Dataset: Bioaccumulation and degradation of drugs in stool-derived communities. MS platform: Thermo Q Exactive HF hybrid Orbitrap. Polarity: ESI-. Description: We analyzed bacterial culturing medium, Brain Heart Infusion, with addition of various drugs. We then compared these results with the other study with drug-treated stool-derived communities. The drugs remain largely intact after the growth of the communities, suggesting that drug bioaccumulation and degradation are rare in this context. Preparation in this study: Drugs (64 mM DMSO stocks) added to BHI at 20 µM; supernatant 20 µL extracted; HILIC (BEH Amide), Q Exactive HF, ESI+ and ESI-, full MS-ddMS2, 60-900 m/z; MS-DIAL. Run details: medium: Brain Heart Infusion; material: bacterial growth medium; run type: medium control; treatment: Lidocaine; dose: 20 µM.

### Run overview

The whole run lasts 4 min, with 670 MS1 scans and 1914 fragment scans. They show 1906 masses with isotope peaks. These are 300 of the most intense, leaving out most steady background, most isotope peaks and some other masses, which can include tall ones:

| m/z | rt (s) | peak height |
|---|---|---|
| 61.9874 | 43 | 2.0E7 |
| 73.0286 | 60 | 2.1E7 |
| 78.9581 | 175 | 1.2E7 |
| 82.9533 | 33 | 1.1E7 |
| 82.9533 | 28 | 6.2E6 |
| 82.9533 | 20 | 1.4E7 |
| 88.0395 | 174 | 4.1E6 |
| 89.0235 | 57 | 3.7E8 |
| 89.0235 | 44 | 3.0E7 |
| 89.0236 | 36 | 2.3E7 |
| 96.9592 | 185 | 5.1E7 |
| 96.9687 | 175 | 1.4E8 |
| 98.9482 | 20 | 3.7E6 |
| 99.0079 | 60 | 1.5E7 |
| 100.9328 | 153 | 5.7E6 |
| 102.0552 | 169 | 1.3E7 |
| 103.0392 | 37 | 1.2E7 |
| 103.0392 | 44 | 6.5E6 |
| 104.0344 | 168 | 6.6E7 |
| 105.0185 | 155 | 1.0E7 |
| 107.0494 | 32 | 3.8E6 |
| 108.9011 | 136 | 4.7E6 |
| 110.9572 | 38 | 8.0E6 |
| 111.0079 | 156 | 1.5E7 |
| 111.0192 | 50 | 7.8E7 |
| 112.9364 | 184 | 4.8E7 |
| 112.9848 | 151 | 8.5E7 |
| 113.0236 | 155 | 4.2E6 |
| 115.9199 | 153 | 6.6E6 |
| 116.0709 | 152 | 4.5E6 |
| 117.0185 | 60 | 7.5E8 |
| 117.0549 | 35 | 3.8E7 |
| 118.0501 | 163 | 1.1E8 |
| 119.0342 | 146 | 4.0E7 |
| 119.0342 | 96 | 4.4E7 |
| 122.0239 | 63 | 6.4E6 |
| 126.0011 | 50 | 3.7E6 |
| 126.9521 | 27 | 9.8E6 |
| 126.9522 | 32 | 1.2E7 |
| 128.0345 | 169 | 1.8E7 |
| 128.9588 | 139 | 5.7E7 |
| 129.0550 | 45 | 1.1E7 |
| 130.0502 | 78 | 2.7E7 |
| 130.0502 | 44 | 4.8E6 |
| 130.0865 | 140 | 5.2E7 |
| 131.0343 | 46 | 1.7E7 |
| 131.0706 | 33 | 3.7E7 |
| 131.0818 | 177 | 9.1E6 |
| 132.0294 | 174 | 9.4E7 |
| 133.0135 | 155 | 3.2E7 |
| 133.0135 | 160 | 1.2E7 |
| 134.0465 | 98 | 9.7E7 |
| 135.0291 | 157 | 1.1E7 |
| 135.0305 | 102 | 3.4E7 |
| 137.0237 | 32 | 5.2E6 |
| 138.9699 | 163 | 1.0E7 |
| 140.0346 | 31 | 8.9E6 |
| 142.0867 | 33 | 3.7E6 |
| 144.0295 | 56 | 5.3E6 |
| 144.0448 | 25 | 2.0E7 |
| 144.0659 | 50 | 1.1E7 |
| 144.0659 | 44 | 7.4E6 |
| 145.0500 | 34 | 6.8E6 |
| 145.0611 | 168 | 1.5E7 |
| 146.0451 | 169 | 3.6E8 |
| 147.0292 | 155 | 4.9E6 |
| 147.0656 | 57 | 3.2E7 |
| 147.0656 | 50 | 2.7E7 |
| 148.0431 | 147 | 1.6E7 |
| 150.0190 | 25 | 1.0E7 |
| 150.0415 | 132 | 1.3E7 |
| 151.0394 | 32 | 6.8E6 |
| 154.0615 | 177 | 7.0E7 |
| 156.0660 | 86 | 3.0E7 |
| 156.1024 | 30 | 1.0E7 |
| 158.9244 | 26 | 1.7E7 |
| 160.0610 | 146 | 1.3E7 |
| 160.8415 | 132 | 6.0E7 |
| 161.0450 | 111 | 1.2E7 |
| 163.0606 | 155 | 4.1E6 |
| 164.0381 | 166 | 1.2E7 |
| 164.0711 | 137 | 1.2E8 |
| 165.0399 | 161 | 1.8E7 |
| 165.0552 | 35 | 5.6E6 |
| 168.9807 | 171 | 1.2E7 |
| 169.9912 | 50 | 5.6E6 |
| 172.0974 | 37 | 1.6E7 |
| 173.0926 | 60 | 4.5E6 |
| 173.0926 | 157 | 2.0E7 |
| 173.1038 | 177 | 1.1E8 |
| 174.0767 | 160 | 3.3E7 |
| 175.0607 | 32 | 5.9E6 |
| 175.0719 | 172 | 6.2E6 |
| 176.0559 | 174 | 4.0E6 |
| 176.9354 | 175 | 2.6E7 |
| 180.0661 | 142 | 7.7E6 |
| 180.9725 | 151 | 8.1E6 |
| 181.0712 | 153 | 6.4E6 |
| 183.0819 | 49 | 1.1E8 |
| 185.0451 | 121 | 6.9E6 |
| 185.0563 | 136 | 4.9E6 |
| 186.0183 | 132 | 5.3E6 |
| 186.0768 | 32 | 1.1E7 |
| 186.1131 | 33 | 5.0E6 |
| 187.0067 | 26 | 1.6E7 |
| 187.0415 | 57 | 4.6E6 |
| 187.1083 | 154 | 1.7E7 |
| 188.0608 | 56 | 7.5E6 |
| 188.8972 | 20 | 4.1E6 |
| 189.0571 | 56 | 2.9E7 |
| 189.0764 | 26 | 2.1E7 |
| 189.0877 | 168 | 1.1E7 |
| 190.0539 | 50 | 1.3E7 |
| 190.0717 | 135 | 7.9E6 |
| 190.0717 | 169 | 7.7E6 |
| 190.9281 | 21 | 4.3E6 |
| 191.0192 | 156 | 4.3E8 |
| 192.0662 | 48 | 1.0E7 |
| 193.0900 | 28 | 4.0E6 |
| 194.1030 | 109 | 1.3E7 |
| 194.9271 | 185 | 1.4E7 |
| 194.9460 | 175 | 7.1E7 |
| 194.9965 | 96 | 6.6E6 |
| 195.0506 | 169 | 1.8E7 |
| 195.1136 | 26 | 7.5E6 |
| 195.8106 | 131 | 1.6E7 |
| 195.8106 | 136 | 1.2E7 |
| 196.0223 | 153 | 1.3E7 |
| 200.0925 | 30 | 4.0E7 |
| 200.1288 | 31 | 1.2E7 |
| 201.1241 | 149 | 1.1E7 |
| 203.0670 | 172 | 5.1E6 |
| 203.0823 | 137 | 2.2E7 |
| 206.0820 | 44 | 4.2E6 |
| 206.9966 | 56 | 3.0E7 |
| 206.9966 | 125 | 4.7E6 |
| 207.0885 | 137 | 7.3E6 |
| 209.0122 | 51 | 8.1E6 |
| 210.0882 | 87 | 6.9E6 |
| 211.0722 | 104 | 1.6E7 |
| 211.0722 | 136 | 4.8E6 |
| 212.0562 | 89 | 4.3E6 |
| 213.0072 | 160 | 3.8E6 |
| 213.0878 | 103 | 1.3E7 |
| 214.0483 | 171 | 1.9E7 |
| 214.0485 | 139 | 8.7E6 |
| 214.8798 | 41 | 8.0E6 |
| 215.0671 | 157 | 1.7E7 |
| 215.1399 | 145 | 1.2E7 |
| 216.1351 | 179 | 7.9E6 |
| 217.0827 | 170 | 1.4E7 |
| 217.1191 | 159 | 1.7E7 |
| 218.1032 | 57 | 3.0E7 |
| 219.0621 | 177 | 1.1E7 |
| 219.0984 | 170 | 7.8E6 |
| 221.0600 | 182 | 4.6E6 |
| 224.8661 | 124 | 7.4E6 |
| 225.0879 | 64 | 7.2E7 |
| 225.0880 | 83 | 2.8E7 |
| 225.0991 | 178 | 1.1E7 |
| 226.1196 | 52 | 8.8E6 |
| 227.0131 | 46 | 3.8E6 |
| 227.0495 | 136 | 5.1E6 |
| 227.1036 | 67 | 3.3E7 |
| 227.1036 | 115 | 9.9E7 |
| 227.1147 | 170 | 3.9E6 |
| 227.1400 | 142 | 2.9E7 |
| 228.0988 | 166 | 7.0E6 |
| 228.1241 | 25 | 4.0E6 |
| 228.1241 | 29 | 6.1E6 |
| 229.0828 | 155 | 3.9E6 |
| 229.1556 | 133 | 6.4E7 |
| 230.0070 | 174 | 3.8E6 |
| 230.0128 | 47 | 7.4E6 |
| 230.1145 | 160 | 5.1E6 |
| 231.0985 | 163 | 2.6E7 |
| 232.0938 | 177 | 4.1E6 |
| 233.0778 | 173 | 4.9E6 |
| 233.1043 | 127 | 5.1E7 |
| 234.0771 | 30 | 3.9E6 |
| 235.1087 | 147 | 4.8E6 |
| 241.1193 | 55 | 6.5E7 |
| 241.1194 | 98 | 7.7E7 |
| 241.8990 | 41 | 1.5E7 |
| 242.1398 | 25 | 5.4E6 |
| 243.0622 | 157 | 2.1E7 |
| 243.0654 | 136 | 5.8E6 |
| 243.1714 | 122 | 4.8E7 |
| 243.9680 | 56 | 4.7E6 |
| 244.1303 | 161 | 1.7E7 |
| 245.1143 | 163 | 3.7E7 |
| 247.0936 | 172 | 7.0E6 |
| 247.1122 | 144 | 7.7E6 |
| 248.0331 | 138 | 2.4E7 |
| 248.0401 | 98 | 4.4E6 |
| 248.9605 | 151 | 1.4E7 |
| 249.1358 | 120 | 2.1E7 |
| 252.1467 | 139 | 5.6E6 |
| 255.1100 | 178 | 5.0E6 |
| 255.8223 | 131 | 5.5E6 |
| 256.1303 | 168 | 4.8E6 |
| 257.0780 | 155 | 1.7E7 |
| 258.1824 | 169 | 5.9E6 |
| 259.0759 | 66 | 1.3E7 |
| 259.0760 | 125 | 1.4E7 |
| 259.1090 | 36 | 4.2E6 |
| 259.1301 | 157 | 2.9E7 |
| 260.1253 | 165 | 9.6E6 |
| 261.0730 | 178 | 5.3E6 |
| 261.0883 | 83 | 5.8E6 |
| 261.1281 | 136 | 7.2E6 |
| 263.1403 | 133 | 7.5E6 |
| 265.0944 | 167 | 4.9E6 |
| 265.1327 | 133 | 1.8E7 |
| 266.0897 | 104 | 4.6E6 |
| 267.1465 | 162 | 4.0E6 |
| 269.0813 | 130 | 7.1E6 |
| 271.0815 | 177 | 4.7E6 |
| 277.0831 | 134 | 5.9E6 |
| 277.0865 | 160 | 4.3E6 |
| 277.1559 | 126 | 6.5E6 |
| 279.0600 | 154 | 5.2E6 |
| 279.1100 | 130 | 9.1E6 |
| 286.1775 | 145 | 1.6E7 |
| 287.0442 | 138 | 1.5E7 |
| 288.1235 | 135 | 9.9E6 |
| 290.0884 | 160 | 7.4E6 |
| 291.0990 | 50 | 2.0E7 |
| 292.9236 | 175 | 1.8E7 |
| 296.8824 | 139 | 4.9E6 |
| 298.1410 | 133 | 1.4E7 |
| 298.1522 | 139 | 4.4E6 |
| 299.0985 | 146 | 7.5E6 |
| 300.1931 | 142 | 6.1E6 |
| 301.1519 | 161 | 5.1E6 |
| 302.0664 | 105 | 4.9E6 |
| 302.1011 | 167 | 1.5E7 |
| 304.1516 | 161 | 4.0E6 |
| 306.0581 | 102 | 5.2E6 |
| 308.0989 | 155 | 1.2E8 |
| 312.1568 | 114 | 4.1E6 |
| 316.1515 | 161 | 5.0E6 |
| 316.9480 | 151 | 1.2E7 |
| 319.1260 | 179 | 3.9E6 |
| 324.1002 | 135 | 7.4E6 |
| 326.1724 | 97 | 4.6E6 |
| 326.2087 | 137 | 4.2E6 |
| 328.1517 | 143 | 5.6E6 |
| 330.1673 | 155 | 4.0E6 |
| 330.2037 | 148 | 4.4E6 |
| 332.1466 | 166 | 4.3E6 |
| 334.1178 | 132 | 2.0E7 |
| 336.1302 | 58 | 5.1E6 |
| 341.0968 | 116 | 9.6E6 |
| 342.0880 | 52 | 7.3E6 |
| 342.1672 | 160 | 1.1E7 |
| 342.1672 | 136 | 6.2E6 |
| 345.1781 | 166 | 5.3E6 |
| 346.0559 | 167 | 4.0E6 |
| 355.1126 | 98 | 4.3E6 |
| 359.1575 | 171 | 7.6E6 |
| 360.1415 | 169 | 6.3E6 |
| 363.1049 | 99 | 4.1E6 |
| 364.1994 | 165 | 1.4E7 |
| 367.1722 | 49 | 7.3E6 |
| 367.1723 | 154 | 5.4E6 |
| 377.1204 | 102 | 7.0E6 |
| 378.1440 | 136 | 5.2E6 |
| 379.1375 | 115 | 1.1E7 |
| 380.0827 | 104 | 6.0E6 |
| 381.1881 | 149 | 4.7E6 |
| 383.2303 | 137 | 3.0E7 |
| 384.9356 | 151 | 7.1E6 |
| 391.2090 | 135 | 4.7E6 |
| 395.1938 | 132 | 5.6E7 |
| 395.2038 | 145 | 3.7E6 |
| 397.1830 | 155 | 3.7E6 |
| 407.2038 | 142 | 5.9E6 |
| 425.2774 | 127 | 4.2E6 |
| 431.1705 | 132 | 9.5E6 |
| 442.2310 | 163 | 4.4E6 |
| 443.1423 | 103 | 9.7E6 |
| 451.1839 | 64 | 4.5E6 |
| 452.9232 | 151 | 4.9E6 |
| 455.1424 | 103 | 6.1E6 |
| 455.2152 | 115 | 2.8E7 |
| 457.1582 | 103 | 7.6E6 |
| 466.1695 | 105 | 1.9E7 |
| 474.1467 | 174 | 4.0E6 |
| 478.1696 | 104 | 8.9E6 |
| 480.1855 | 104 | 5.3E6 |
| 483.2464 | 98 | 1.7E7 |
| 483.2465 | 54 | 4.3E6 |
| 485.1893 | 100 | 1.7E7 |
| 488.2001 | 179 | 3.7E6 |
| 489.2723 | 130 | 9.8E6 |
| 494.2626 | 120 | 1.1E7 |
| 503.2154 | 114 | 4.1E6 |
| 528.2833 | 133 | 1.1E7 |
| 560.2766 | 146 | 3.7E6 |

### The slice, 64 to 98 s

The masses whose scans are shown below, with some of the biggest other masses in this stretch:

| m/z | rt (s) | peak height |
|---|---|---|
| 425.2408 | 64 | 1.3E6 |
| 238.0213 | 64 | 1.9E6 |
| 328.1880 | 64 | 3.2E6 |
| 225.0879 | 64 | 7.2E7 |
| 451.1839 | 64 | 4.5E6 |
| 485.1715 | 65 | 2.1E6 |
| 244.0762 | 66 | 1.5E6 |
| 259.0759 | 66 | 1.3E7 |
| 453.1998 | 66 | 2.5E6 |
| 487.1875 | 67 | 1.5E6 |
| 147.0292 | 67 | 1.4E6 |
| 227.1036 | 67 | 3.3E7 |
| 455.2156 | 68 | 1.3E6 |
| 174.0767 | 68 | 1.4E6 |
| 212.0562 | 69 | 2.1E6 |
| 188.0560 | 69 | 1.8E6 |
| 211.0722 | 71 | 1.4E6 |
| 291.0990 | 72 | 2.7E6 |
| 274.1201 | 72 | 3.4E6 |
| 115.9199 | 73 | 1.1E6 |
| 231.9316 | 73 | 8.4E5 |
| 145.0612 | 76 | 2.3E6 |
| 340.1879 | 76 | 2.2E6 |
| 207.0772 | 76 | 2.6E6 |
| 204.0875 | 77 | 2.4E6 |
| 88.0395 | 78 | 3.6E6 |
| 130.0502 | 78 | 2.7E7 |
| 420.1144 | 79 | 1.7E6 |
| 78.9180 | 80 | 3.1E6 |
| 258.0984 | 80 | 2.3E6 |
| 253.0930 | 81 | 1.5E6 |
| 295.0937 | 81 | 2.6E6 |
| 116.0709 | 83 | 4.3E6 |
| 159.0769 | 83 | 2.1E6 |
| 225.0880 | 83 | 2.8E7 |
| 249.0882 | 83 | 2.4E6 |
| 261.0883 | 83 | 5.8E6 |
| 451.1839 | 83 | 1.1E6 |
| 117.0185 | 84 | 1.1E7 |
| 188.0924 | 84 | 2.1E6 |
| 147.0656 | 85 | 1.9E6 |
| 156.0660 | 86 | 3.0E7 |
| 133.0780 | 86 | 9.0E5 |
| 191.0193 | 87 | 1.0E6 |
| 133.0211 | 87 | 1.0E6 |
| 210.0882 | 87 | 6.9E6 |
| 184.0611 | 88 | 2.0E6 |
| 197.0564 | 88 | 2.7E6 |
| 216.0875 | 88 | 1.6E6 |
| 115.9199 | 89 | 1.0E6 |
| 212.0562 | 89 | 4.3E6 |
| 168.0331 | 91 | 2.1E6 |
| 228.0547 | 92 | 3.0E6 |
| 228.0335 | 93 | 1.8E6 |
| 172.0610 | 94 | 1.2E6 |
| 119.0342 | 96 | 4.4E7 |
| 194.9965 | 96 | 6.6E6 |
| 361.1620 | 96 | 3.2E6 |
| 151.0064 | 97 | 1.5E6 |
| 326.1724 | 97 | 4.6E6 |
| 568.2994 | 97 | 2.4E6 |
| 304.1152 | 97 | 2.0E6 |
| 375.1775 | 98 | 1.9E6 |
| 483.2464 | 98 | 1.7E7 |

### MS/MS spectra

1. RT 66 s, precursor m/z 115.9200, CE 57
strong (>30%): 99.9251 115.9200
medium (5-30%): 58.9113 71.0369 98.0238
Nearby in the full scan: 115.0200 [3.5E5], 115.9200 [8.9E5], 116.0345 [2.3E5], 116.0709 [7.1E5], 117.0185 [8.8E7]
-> Reads as inorganic or metal-containing ion. (p = 0.65) The spectrum may be mixed.

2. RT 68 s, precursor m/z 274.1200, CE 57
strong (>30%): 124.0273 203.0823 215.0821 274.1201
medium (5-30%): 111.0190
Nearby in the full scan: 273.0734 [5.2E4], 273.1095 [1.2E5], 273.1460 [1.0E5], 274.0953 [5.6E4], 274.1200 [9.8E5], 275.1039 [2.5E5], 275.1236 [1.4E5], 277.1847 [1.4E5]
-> [M-H]- of C14H17N3O3; probably Cyclo(S-Phe-S-Gln), NC(=O)CCC1NC(=O)C(Cc2ccccc2)NC1=O or a near isomer. (p = 0.71). Class: Carboxylic acids and derivatives.
Assigned peaks:
  111.0190: C4H3N2O2- (C10H13NO lost)
  203.0823: C11H11N2O2- (C3H5NO lost)
  215.0821: C12H11N2O2- (C2H5NO lost)
  274.1201: precursor

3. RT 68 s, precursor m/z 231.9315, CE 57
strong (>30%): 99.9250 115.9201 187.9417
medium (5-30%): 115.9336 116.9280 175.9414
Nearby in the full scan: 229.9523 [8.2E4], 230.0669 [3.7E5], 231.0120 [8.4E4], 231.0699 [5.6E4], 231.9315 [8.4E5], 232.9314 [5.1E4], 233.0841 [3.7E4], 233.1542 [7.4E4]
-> Reads as inorganic or metal-containing ion. (p = 0.80)

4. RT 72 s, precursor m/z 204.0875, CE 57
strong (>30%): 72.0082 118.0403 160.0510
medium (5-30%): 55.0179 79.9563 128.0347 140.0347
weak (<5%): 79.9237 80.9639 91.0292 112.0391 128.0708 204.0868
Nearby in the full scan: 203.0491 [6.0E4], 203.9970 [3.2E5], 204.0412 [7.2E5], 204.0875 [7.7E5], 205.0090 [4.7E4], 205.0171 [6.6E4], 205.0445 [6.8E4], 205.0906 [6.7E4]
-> The ion is C8H14NO5-. Some main peaks are unassigned, so the spectrum may be mixed. The spectrum may be mixed.

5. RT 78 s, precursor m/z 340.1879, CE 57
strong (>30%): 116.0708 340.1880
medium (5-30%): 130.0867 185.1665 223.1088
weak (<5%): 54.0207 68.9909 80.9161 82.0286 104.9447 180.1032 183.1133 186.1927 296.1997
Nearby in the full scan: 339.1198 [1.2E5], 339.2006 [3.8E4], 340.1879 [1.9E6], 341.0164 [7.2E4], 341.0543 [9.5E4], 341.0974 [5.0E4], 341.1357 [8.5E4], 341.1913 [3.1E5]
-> The ion is C16H26N3O5-. (p = 0.99).
Assigned peaks:
  82.0286: C4H4NO-
  116.0708: C5H10NO2-
  130.0867: C6H12NO2-
  180.1032: C10H14NO2- (C6H12N2O3 lost)
  183.1133: C9H15N2O2- (C7H11NO3 lost)
  223.1088: C11H15N2O3- (C5H11NO2 lost)
  340.1880: precursor

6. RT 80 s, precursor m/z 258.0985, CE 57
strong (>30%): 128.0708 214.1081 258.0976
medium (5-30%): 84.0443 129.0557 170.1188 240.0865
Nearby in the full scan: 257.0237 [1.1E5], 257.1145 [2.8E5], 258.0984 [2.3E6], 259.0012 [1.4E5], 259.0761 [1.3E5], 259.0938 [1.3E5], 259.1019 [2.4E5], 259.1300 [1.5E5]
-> Tentative composition C11H16NO6-. (p = 0.52).
Assigned peaks:
  84.0443: C4H6NO- (C7H10O5 lost)
  128.0708: C6H10NO2- (C5H6O4 lost)
  129.0557: C6H9O3- (C5H7NO3 lost)
  170.1188: C9H16NO2- (C2O4 lost)
  214.1081: C10H16NO4- (CO2 lost)
  240.0865: C11H14NO5- (H2O lost)
  258.0976: precursor
Chance of each structure for C11H17NO6 [M-H]-:
  2-(oxane-2-carbonylamino)pentanedioic acid, O=C(O)CCC(NC(=O)C1CCCCO1)C(=O)O 0.05
  O=C(O)CCC(C(=O)O)N1CCCCC1C(=O)O (in silico) 0.04
  2-[(2-methyloxolane-2-carbonyl)amino]pentanedioic acid, CC1(C(=O)NC(CCC(=O)O)C(=O)O)CCCO1 0.04
  none of these 0.87

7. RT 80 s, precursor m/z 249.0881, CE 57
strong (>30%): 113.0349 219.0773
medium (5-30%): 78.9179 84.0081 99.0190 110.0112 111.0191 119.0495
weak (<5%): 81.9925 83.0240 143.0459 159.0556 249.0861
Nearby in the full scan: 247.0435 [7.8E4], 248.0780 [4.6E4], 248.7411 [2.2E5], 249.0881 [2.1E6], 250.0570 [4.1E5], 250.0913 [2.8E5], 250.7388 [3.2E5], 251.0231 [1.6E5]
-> The ion is C12H13N2O4-. (p = 0.99). Class: Carboxylic acids and derivatives.
Assigned peaks:
  84.0081: C3H2NO2- (C9H11NO2 lost)
  99.0190: C3H3N2O2- (C9H10O2 lost)
  111.0191: C4H3N2O2- (C8H10O2 lost)
  113.0349: C4H5N2O2- (C8H8O2 lost)
  119.0495: C8H7O- (C4H6N2O3 lost)
  219.0773: C11H11N2O3- (CH2O lost)
  249.0861: precursor

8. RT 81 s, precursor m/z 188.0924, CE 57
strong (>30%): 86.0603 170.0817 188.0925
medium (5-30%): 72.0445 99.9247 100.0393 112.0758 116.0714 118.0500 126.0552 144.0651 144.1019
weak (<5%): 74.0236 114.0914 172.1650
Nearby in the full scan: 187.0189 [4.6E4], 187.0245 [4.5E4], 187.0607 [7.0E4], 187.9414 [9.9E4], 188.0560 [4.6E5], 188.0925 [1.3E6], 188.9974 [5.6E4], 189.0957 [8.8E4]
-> Ion C8H14NO4-, likely [M-H]- of C8H15NO4; structure open. (p = 0.99).
Assigned peaks:
  72.0445: C3H6NO- (C5H8O3 lost)
  74.0236: C2H4NO2- (C6H10O2 lost)
  86.0603: C4H8NO- (C4H6O3 lost)
  100.0393: C4H6NO2- (C4H8O2 lost)
  112.0758: C6H10NO- (C2H4O3 lost)
  114.0914: C6H12NO- (C2H2O3 lost)
  116.0714: C5H10NO2- (C3H4O2 lost)
  118.0500: C4H8NO3- (C4H6O lost)
  126.0552: C6H8NO2- (C2H6O2 lost)
  144.0651: C6H10NO3- (C2H4O lost)
  144.1019: C7H14NO2- (CO2 lost)
  170.0817: C8H12NO3- (H2O lost)
  188.0925: precursor
Chance of each structure for C8H15NO4 [M-H]-:
  2 -(Butylamido)-4-hydroxybutanoic acid, CCCC(=O)NC(CCO)C(=O)O 0.20
  4-hydroxy-2-(2-methylpropanoylamino)butanoic acid, CC(C)C(=O)NC(CCO)C(=O)O (in silico) 0.03
  none of these 0.77

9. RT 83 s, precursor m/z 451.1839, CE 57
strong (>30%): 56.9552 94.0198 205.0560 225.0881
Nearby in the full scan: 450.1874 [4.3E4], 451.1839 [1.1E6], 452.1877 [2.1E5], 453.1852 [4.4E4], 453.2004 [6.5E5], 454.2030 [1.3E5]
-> The ion is C20H27N4O8-. (p = 0.97). Class: Carboxylic acids and derivatives. This ion alone may not settle the call.
Assigned peaks:
  205.0560: C5H9N4O5-
  225.0881: C10H13N2O4-

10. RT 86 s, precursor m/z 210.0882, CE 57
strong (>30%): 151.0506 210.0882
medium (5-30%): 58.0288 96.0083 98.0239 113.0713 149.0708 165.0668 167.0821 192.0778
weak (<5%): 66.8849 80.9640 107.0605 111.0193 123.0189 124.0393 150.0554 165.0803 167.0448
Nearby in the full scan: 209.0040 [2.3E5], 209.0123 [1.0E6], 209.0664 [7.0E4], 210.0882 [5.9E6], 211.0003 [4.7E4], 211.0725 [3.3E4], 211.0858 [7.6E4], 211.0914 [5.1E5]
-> The ion is C9H12N3O3-. (p = 0.93). Class: Carboxylic acids and derivatives.
Assigned peaks:
  58.0288: C2H4NO- (C7H8N2O2 lost)
  96.0083: C4H2NO2- (C5H10N2O lost)
  98.0239: C4H4NO2- (C5H8N2O lost)
  111.0193: C4H3N2O2- (C5H9NO lost)
  113.0713: C5H9N2O- (C4H3NO2 lost)
  123.0189: C5H3N2O2- (C4H9NO lost)
  124.0393: C6H6NO2- (C3H6N2O lost)
  149.0708: C8H9N2O- (CH3NO2 lost)
  150.0554: C8H8NO2- (CH4N2O lost)
  151.0506: C7H7N2O2- (C2H5NO lost)
  165.0668: C8H9N2O2- (CH3NO lost)
  167.0448: C7H7N2O3- (C2H5N lost)
  167.0821: C8H11N2O2- (HNCO lost)
  192.0778: C9H10N3O2- (H2O lost)
  210.0882: precursor

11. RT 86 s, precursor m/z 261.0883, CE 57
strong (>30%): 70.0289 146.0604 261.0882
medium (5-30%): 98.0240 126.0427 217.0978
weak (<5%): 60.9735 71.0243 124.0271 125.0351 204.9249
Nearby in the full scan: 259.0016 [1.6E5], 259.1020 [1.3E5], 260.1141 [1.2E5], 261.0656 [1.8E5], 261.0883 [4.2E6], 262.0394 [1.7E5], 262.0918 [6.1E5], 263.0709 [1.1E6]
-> Tentatively O=C(O)CC1NC(=O)C(Cc2ccccc2)NC1=O or a related isomer (C13H14N2O4, [M-H]-). (p = 0.67). Class: Carboxylic acids and derivatives.
Assigned peaks:
  70.0289: C3H4NO- (C10H9NO3 lost)
  71.0243: C2H3N2O- (C11H10O3 lost)
  98.0240: C4H4NO2- (C9H9NO2 lost)
  125.0351: C5H5N2O2- (C8H8O2 lost)
  146.0604: C9H8NO- (C4H5NO3 lost)
  217.0978: C12H13N2O2- (CO2 lost)
  261.0882: precursor

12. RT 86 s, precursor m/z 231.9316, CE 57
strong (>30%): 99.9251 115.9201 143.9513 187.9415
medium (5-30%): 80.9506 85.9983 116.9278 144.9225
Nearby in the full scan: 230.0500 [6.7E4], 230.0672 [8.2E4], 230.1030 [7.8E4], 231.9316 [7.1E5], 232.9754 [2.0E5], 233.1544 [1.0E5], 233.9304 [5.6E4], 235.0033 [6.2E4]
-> Reads as inorganic or metal-containing ion. (p = 0.80)

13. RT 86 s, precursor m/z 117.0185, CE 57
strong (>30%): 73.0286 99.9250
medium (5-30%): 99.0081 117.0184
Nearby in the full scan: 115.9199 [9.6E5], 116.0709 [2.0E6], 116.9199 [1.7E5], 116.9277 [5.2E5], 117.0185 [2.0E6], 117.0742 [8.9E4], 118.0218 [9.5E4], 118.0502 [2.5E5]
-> [M-H]- of C4H6O4, probably Succinic acid, O=C(O)CCC(=O)O. (p = 0.75).
Assigned peaks:
  73.0286: C3H5O2- (CO2 lost)
  99.0081: C4H3O3- (H2O lost)
  117.0184: precursor
Chance of each structure for C4H6O4 [M-H]-:
  Succinic acid, O=C(O)CCC(=O)O 0.75
  none of these 0.25

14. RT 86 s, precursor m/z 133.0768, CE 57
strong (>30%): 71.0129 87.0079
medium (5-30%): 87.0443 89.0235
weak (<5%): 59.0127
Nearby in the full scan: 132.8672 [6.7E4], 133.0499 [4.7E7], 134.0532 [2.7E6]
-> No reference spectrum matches. No formula scored well. The spectrum may be mixed.

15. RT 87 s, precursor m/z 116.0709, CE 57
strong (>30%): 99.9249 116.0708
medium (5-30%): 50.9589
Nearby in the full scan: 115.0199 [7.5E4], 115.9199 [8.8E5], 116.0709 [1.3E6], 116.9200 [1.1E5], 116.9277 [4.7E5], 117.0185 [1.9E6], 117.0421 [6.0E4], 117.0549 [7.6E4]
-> The ion is C5H10NO2-. A better scan would help confirm this.

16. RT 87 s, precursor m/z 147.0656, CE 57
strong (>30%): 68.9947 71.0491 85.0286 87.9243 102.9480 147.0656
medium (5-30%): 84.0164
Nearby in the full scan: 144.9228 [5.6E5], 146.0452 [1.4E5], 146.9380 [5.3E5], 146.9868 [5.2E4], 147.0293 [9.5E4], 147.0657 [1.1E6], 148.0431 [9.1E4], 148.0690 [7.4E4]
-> Tentative composition C6H11O4-. Some main peaks are unassigned, so the spectrum may be mixed.

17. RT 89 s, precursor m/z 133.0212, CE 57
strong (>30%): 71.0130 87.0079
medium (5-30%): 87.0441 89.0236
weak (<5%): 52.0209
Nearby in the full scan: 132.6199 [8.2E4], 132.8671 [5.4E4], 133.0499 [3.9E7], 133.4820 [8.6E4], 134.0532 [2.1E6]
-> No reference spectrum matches. No formula scored well. The spectrum may be mixed.

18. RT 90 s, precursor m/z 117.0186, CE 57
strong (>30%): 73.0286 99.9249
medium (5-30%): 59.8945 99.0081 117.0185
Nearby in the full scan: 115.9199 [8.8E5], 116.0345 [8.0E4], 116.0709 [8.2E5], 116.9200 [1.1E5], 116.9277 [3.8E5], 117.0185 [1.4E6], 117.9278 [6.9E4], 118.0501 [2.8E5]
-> [M-H]- of C4H6O4, probably Succinic acid, O=C(O)CCC(=O)O. (p = 0.75).
Assigned peaks:
  73.0286: C3H5O2- (CO2 lost)
  99.0081: C4H3O3- (H2O lost)
  117.0185: precursor
Chance of each structure for C4H6O4 [M-H]-:
  Succinic acid, O=C(O)CCC(=O)O 0.75
  none of these 0.25

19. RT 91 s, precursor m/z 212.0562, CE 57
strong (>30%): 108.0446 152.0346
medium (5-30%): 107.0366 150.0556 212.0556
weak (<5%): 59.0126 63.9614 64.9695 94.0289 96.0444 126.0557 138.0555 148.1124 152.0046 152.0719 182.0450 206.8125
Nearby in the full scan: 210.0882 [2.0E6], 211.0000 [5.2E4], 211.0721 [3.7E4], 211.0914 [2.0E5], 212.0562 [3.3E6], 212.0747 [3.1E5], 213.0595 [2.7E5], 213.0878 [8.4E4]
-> The ion is C9H10NO5-. (p = 0.99).
Assigned peaks:
  96.0444: C5H6NO- (C4H4O4 lost)
  108.0446: C6H6NO- (C3H4O4 lost)
  150.0556: C8H8NO2- (CH2O3 lost)
  152.0346: C7H6NO3- (C2H4O2 lost)
  212.0556: precursor

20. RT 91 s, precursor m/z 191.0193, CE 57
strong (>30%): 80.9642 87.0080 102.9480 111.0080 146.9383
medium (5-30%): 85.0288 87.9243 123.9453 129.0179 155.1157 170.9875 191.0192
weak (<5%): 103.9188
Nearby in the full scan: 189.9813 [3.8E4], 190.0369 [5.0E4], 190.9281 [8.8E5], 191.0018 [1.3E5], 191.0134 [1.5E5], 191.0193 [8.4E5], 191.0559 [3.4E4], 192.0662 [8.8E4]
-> [M-H]- of C6H8O7, probably Citric acid, O=C(O)CC(O)(CC(=O)O)C(=O)O. Some main peaks are unassigned, so the spectrum may be mixed. The spectrum may be mixed.

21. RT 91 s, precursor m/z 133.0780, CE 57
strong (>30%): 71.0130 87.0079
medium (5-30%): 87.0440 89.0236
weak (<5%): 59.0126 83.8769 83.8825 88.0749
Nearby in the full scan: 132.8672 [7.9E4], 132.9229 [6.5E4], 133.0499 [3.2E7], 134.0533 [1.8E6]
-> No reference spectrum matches. No formula scored well. The spectrum may be mixed.

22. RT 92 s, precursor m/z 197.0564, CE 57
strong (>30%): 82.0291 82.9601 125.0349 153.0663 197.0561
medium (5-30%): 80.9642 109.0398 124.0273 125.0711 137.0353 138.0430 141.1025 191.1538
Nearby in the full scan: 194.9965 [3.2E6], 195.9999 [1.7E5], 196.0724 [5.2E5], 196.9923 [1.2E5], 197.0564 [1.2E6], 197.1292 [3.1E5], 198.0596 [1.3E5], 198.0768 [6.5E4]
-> The ion is C8H9N2O4-. (p = 1.00).
Assigned peaks:
  82.0291: C4H4NO- (C4H5NO3 lost)
  109.0398: C5H5N2O- (C3H4O3 lost)
  125.0349: C5H5N2O2- (C3H4O2 lost)
  125.0711: C6H9N2O- (C2O3 lost)
  137.0353: C6H5N2O2- (C2H4O2 lost)
  153.0663: C7H9N2O2- (CO2 lost)
  197.0561: precursor

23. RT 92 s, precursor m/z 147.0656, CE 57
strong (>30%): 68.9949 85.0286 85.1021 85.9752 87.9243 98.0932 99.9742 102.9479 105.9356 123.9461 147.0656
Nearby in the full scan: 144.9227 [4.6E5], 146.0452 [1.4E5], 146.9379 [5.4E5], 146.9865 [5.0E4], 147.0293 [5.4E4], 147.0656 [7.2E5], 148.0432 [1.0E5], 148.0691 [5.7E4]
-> The ion is C6H11O4-. A better scan would help confirm this. Some main peaks are unassigned, so the spectrum may be mixed.

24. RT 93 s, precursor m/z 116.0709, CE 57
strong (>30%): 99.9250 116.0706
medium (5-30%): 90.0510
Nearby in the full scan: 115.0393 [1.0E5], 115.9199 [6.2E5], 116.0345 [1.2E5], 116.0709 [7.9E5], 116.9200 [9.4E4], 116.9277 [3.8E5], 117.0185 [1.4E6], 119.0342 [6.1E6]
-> The ion is C5H10NO2-. A better scan would help confirm this.

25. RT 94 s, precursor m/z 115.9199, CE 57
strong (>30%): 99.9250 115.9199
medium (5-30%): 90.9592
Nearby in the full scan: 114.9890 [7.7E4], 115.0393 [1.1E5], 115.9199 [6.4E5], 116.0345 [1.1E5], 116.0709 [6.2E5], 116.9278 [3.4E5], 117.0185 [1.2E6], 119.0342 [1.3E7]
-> Reads as inorganic or metal-containing ion. A better scan would help confirm this. (p = 0.78) The spectrum may be mixed.

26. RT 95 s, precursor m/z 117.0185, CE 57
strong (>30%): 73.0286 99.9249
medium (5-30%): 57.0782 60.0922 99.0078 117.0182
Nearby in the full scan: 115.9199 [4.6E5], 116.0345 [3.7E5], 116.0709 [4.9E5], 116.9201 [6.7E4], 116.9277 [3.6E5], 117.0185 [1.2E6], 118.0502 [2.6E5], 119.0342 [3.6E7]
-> [M-H]- of C4H6O4, probably Succinic acid, O=C(O)CCC(=O)O. (p = 0.75).
Assigned peaks:
  73.0286: C3H5O2- (CO2 lost)
  99.0078: C4H3O3- (H2O lost)
  117.0182: precursor
Chance of each structure for C4H6O4 [M-H]-:
  Succinic acid, O=C(O)CCC(=O)O 0.75
  none of these 0.25

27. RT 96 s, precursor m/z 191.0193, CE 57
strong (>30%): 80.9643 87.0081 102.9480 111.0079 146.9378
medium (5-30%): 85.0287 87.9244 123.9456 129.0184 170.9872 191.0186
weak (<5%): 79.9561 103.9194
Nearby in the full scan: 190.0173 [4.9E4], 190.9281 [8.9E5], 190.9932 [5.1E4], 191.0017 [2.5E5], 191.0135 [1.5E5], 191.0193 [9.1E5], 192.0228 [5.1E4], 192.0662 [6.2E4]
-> [M-H]- of C6H8O7, probably Citric acid, O=C(O)CC(O)(CC(=O)O)C(=O)O. Some main peaks are unassigned, so the spectrum may be mixed. The spectrum may be mixed.

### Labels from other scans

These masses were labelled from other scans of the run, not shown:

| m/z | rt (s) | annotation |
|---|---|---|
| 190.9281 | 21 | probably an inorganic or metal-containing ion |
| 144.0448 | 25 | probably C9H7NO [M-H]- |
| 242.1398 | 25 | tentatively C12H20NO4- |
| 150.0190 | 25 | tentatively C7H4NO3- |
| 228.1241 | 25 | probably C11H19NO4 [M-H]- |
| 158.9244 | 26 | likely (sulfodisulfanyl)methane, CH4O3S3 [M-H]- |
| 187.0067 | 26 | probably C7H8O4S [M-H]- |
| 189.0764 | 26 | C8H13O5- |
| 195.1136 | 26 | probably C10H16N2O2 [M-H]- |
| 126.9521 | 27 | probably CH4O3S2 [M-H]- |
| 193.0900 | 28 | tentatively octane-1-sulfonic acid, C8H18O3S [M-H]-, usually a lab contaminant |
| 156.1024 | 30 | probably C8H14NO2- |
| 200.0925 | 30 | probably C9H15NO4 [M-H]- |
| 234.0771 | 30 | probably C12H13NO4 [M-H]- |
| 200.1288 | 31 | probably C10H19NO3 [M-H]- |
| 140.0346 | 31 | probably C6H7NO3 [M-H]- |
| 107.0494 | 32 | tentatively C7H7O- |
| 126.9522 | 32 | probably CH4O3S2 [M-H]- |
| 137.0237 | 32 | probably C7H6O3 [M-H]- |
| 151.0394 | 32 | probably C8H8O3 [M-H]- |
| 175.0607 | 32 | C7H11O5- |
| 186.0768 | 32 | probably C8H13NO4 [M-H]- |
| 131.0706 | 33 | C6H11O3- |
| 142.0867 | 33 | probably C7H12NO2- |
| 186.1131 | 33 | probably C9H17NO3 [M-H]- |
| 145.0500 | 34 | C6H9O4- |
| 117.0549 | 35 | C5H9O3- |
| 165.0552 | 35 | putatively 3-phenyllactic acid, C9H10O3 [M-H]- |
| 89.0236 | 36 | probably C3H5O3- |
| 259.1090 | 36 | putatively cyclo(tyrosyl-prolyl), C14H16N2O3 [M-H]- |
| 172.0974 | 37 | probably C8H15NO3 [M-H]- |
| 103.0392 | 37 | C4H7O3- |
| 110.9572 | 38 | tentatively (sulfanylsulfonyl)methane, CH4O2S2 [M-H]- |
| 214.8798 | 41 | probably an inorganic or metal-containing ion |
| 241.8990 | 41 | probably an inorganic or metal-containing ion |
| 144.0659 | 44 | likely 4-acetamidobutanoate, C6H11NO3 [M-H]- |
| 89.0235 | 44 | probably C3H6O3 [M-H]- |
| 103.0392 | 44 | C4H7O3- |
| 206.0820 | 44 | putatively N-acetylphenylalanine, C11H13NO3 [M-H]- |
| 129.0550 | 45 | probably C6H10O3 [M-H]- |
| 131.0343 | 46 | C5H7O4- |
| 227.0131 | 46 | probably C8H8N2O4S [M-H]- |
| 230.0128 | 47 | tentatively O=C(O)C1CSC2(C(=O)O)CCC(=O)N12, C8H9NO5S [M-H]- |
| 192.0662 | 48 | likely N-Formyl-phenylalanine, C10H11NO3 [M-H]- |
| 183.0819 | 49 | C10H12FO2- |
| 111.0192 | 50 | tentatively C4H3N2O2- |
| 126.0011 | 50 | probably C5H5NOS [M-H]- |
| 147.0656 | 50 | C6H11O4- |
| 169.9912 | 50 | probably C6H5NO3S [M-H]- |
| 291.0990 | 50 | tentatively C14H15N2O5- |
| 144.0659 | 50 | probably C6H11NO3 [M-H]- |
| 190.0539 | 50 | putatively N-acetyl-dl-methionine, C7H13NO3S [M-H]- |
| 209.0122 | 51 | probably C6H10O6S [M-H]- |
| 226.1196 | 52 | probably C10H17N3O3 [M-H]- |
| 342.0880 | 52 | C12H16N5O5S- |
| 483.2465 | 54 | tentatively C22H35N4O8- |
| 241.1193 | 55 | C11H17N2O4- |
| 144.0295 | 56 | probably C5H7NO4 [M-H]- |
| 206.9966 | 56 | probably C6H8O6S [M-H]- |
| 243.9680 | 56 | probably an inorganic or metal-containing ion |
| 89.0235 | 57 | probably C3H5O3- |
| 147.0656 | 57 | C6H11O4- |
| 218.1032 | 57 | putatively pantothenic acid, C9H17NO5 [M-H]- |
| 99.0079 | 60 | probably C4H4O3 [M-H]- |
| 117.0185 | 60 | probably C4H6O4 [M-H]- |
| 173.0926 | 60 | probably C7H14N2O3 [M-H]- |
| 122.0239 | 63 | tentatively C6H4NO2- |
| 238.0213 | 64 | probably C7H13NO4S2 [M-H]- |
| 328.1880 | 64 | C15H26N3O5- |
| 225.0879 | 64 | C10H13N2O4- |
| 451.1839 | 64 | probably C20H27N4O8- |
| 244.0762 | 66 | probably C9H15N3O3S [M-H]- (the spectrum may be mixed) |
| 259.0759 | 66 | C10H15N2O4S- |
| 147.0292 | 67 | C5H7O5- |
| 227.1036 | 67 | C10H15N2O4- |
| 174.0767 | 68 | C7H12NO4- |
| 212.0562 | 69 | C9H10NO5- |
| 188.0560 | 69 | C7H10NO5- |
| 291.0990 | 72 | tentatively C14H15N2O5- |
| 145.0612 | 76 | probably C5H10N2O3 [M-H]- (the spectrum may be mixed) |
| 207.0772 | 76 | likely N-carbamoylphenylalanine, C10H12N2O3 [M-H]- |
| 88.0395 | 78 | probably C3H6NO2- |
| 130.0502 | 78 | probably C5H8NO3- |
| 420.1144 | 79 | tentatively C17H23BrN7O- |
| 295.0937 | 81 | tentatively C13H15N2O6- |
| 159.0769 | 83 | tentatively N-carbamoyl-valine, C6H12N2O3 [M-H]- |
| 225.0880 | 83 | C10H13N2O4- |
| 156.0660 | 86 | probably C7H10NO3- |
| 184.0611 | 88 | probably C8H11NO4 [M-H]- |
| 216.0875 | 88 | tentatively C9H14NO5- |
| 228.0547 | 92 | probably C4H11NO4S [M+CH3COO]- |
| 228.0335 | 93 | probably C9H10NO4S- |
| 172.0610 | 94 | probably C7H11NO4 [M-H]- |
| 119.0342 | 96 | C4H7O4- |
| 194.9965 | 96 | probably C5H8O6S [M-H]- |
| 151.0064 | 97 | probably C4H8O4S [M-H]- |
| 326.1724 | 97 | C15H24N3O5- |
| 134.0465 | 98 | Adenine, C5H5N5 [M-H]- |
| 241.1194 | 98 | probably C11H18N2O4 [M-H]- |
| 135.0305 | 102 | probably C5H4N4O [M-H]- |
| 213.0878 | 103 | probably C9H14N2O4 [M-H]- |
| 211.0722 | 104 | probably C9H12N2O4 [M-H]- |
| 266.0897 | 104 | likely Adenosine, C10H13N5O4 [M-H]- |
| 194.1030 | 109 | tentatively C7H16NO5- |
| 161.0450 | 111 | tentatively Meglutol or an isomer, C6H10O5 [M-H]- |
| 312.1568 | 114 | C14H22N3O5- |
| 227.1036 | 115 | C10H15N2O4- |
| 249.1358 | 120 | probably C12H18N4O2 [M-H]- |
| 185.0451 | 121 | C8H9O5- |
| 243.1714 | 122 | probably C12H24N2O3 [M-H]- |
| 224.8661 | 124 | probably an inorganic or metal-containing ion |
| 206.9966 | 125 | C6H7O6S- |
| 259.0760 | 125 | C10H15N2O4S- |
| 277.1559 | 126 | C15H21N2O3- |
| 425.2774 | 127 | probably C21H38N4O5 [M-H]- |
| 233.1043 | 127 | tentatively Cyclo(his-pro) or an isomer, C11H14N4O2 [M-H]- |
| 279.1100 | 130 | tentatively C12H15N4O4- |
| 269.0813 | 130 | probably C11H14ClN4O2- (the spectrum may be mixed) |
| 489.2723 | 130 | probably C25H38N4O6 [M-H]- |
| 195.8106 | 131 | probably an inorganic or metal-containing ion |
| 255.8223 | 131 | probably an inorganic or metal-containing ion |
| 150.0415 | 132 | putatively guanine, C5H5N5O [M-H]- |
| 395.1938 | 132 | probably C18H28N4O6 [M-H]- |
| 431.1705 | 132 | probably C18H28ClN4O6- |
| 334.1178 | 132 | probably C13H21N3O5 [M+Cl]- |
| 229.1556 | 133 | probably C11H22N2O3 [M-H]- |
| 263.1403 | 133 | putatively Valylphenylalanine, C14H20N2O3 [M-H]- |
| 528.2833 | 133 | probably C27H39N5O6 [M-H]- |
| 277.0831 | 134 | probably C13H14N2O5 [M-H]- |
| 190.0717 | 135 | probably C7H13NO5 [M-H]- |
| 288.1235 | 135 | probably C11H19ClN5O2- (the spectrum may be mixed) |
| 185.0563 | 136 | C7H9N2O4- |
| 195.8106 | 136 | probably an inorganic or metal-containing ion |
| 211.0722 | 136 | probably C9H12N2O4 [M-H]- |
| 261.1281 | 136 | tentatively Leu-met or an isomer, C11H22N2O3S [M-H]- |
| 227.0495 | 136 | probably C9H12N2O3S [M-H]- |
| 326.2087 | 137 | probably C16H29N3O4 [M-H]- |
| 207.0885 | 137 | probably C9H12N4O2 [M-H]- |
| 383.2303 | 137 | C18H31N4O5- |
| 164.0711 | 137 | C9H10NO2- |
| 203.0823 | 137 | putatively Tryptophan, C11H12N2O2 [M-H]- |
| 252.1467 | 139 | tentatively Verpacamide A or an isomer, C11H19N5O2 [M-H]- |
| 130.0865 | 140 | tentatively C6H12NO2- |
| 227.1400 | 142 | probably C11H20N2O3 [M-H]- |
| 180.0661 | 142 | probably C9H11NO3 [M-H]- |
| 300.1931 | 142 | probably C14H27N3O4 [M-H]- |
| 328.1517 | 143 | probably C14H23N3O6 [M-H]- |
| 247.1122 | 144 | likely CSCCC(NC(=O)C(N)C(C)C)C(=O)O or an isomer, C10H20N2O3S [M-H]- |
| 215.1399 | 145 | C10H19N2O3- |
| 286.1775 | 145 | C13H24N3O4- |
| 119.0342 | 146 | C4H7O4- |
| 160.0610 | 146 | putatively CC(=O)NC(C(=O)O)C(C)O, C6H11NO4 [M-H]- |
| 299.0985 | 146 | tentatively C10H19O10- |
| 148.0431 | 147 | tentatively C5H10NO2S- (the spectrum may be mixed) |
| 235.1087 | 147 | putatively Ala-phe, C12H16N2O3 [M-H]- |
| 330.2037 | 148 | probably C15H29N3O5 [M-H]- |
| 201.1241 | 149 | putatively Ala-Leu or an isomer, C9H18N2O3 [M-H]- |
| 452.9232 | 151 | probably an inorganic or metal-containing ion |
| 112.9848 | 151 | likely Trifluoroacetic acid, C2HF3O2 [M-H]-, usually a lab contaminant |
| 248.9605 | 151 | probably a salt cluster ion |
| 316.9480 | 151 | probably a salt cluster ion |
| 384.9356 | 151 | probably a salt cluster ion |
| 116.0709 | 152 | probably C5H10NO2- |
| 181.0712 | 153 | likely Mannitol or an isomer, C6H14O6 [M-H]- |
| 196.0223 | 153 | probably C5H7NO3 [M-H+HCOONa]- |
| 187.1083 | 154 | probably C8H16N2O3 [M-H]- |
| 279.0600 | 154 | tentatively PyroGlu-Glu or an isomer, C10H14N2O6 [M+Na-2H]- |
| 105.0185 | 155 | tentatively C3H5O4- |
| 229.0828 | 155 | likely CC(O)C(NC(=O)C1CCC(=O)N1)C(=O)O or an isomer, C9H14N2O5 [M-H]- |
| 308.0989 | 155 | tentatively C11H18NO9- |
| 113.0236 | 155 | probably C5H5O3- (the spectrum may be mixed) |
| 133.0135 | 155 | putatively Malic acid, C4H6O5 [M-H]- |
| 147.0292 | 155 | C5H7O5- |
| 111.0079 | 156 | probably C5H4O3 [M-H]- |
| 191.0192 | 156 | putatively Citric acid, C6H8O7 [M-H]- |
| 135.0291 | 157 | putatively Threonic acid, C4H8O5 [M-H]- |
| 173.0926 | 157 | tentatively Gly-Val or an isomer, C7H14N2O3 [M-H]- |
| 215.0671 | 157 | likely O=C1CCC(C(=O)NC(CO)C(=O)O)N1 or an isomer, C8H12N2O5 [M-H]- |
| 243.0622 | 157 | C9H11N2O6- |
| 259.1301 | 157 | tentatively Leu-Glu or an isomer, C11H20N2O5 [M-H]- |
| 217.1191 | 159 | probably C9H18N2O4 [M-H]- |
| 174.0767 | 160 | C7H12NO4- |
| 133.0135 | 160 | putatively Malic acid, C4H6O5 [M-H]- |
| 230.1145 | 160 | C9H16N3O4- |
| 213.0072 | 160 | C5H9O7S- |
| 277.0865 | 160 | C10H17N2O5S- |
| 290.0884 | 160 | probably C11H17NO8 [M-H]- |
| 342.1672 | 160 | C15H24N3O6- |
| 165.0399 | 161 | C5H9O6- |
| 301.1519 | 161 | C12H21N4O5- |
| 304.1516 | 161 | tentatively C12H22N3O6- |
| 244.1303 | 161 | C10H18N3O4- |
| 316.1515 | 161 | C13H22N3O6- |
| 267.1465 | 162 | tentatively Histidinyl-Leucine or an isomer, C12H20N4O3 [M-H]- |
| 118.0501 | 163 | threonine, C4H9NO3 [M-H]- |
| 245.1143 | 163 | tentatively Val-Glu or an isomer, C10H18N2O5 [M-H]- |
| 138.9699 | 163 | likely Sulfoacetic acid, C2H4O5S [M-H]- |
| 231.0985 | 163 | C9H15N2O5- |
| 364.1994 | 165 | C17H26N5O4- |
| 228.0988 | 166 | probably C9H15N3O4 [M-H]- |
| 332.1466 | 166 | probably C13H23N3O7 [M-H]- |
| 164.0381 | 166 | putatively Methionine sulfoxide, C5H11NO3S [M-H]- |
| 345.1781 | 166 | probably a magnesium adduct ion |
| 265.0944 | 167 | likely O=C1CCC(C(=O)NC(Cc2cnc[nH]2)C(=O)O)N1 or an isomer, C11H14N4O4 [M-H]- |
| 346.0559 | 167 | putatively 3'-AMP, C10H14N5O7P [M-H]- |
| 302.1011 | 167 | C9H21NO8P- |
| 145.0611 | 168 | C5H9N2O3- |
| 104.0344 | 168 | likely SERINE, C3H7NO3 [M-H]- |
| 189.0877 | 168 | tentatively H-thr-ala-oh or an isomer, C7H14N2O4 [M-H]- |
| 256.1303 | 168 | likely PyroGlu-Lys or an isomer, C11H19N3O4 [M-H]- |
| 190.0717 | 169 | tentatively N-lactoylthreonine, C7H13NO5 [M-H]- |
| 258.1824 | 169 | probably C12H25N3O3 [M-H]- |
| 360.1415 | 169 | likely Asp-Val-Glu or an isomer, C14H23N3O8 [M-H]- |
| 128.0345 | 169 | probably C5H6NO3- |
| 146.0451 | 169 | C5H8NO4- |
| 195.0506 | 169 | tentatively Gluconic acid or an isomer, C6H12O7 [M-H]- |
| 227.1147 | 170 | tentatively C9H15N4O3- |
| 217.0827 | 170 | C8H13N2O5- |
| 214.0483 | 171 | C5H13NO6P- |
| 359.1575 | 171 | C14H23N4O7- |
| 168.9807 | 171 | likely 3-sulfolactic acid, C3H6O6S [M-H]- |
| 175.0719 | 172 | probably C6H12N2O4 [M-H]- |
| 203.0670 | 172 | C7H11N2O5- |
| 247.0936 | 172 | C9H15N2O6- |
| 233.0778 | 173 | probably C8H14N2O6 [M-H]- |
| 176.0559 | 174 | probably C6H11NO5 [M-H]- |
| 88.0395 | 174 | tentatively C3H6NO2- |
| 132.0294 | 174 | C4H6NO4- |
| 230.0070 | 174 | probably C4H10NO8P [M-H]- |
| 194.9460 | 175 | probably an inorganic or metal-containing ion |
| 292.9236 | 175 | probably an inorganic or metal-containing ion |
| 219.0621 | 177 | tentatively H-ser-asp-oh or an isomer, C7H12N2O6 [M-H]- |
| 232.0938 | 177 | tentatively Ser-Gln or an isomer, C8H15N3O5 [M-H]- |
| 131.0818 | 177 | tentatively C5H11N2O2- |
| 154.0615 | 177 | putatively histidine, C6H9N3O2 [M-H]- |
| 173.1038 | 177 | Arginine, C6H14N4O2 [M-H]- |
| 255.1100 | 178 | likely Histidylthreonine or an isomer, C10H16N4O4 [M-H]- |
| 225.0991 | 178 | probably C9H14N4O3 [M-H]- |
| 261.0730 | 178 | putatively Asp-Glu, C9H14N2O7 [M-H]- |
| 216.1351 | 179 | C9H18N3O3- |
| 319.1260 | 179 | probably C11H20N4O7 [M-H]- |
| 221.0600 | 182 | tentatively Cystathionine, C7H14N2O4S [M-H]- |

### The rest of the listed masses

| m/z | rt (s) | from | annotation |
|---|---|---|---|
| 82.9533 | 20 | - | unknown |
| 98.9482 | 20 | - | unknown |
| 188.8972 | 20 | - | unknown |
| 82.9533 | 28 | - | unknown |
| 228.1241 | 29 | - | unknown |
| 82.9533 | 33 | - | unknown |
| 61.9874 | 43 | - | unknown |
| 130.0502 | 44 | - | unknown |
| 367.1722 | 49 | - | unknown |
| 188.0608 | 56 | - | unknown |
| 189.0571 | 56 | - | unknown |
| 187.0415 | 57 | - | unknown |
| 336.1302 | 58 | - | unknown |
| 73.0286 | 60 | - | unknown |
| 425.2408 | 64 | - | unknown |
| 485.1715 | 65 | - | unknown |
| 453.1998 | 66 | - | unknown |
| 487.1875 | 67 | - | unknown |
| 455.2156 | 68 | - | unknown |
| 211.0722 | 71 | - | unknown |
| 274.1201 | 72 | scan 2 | likely Cyclo(S-Phe-S-Gln) or an isomer, C14H17N3O3 [M-H]- |
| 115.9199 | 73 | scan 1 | probably an inorganic or metal-containing ion |
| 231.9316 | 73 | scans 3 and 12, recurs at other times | probably an inorganic or metal-containing ion (perhaps background, or a peak's tail) |
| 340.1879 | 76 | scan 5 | C16H26N3O5- |
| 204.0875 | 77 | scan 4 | probably C8H14NO5- (the spectrum may be mixed) |
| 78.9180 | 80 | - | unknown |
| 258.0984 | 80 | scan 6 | tentatively C11H16NO6- |
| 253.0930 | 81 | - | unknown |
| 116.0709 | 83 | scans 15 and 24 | probably C5H10NO2- |
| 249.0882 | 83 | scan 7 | C12H13N2O4- |
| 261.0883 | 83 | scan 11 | tentatively O=C(O)CC1NC(=O)C(Cc2ccccc2)NC1=O or an isomer, C13H14N2O4 [M-H]- |
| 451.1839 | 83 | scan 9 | probably C20H27N4O8- |
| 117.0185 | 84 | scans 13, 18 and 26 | likely Succinic acid, C4H6O4 [M-H]- |
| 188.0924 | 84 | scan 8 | probably C8H15NO4 [M-H]- |
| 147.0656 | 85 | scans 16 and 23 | tentatively C6H11O4- (the spectrum may be mixed) |
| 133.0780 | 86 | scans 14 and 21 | unknown |
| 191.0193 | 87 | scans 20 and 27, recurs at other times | likely Citric acid, C6H8O7 [M-H]- (the spectrum may be mixed) (perhaps background, or a peak's tail) |
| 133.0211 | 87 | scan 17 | unknown |
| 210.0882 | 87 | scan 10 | C9H12N3O3- |
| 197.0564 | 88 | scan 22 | C8H9N2O4- |
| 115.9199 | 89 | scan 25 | probably an inorganic or metal-containing ion |
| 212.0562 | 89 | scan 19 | C9H10NO5- |
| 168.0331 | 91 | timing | probably [M-H]- of the molecule that gives 228.0547 (C4H11NO4S) |
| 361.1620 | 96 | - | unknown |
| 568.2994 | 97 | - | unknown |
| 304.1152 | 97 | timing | probably [M+NO3]- of the molecule that gives 241.1194 (C11H18N2O4) |
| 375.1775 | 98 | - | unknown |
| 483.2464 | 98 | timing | probably [2M-H]- of the molecule that gives 241.1194 (C11H18N2O4) |
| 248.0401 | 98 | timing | probably [M+CF3COO]- of the molecule that gives 134.0465 (Adenine) |
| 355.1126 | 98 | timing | probably [M+CF3COO]- of the molecule that gives 241.1194 (C11H18N2O4) |
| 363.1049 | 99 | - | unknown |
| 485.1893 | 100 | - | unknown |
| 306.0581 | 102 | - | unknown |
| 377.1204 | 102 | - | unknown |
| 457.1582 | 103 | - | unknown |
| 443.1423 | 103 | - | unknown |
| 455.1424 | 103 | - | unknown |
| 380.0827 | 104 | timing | probably [M+CF3COO]- of the molecule that gives 266.0897 (likely Adenosine) |
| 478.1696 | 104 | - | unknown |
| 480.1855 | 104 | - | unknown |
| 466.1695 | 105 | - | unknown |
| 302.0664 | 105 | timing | probably [M+Cl]- of the molecule that gives 266.0897 (likely Adenosine) |
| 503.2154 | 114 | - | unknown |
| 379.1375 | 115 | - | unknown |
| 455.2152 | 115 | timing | probably [2M-H]- of the molecule that gives 227.1036 (C10H16N2O4) |
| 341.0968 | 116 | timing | probably [M+CF3COO]- of the molecule that gives 227.1036 (C10H16N2O4) |
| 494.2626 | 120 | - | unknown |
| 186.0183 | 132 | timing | probably [M+Cl]- of the molecule that gives 150.0415 (putatively guanine) |
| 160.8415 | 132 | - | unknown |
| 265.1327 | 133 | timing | probably [M+Cl]- of the molecule that gives 229.1556 (C11H22N2O3) |
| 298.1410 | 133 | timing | probably [M-H]- of the molecule that gives 334.1178 (C13H21N3O5) |
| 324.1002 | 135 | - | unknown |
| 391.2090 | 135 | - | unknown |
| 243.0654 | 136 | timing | probably [M+Cl]- of the molecule that gives 207.0885 (C9H12N4O2) |
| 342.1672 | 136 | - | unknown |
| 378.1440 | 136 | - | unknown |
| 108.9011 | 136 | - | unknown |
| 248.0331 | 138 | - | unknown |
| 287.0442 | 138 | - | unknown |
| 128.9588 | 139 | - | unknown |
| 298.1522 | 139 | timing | probably [M+HCOO]- of the molecule that gives 252.1467 (tentatively Verpacamide A or an isomer) |
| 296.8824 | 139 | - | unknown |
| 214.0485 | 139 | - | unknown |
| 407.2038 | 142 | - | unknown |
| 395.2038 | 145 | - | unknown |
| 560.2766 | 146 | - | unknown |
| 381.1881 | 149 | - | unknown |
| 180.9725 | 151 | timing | probably [M-H+HCOONa]- of the molecule that gives 112.9848 (likely Trifluoroacetic acid), usually a lab contaminant |
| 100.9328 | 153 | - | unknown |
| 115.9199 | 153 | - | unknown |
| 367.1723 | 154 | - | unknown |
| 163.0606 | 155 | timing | probably [M-H-H2O]- of the molecule that gives 181.0712 (likely Mannitol or an isomer) |
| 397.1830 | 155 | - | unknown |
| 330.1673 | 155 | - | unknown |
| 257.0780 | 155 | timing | probably [M-H]- of the molecule that gives 279.0600 (tentatively PyroGlu-Glu or an isomer) |
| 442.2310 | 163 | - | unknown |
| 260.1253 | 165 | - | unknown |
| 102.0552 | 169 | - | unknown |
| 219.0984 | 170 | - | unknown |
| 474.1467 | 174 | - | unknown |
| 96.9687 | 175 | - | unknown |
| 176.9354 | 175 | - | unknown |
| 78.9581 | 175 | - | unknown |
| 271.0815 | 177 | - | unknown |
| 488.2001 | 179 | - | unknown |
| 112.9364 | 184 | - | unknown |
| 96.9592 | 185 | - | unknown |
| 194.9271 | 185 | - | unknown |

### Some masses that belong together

- At 92 s, 2 masses probably come from one molecule, C4H11NO4S: 228.0547 [M+CH3COO]- and 168.0331 [M-H]-.
- At 98 s, 2 masses probably come from one molecule, Adenine (C5H5N5): 134.0465 [M-H]- and 248.0401 [M+CF3COO]-.
- At 98 s, 4 masses probably come from one molecule, C11H18N2O4: 241.1194 [M-H]-, 304.1152 [M+NO3]-, 355.1126 [M+CF3COO]- and 483.2464 [2M-H]-.
- At 104 s, 3 masses probably come from one molecule, likely Adenosine (C10H13N5O4): 266.0897 [M-H]-, 302.0664 [M+Cl]- and 380.0827 [M+CF3COO]-.
- At 115 s, 3 masses probably come from one molecule, C10H16N2O4: 227.1036 [M-H]-, 341.0968 [M+CF3COO]- and 455.2152 [2M-H]-.
- At 132 s, 2 masses probably come from one molecule, putatively guanine (C5H5N5O): 150.0415 [M-H]- and 186.0183 [M+Cl]-.
- At 132 s, 2 masses probably come from one molecule, C13H21N3O5: 334.1178 [M+Cl]- and 298.1410 [M-H]-.
- At 133 s, 2 masses probably come from one molecule, C11H22N2O3: 229.1556 [M-H]- and 265.1327 [M+Cl]-.
- At 137 s, 2 masses probably come from one molecule, C9H12N4O2: 207.0885 [M-H]- and 243.0654 [M+Cl]-.
- At 139 s, 2 masses probably come from one molecule, tentatively Verpacamide A or an isomer (C11H19N5O2): 252.1467 [M-H]- and 298.1522 [M+HCOO]-.
- At 151 s, 2 masses probably come from one molecule, likely Trifluoroacetic acid (C2HF3O2), usually a lab contaminant: 112.9848 [M-H]- and 180.9725 [M-H+HCOONa]-.
- At 153 s, 2 masses probably come from one molecule, likely Mannitol or an isomer (C6H14O6): 181.0712 [M-H]- and 163.0606 [M-H-H2O]-.
- At 154 s, 2 masses probably come from one molecule, tentatively PyroGlu-Glu or an isomer (C10H14N2O6): 279.0600 [M+Na-2H]- and 257.0780 [M-H]-.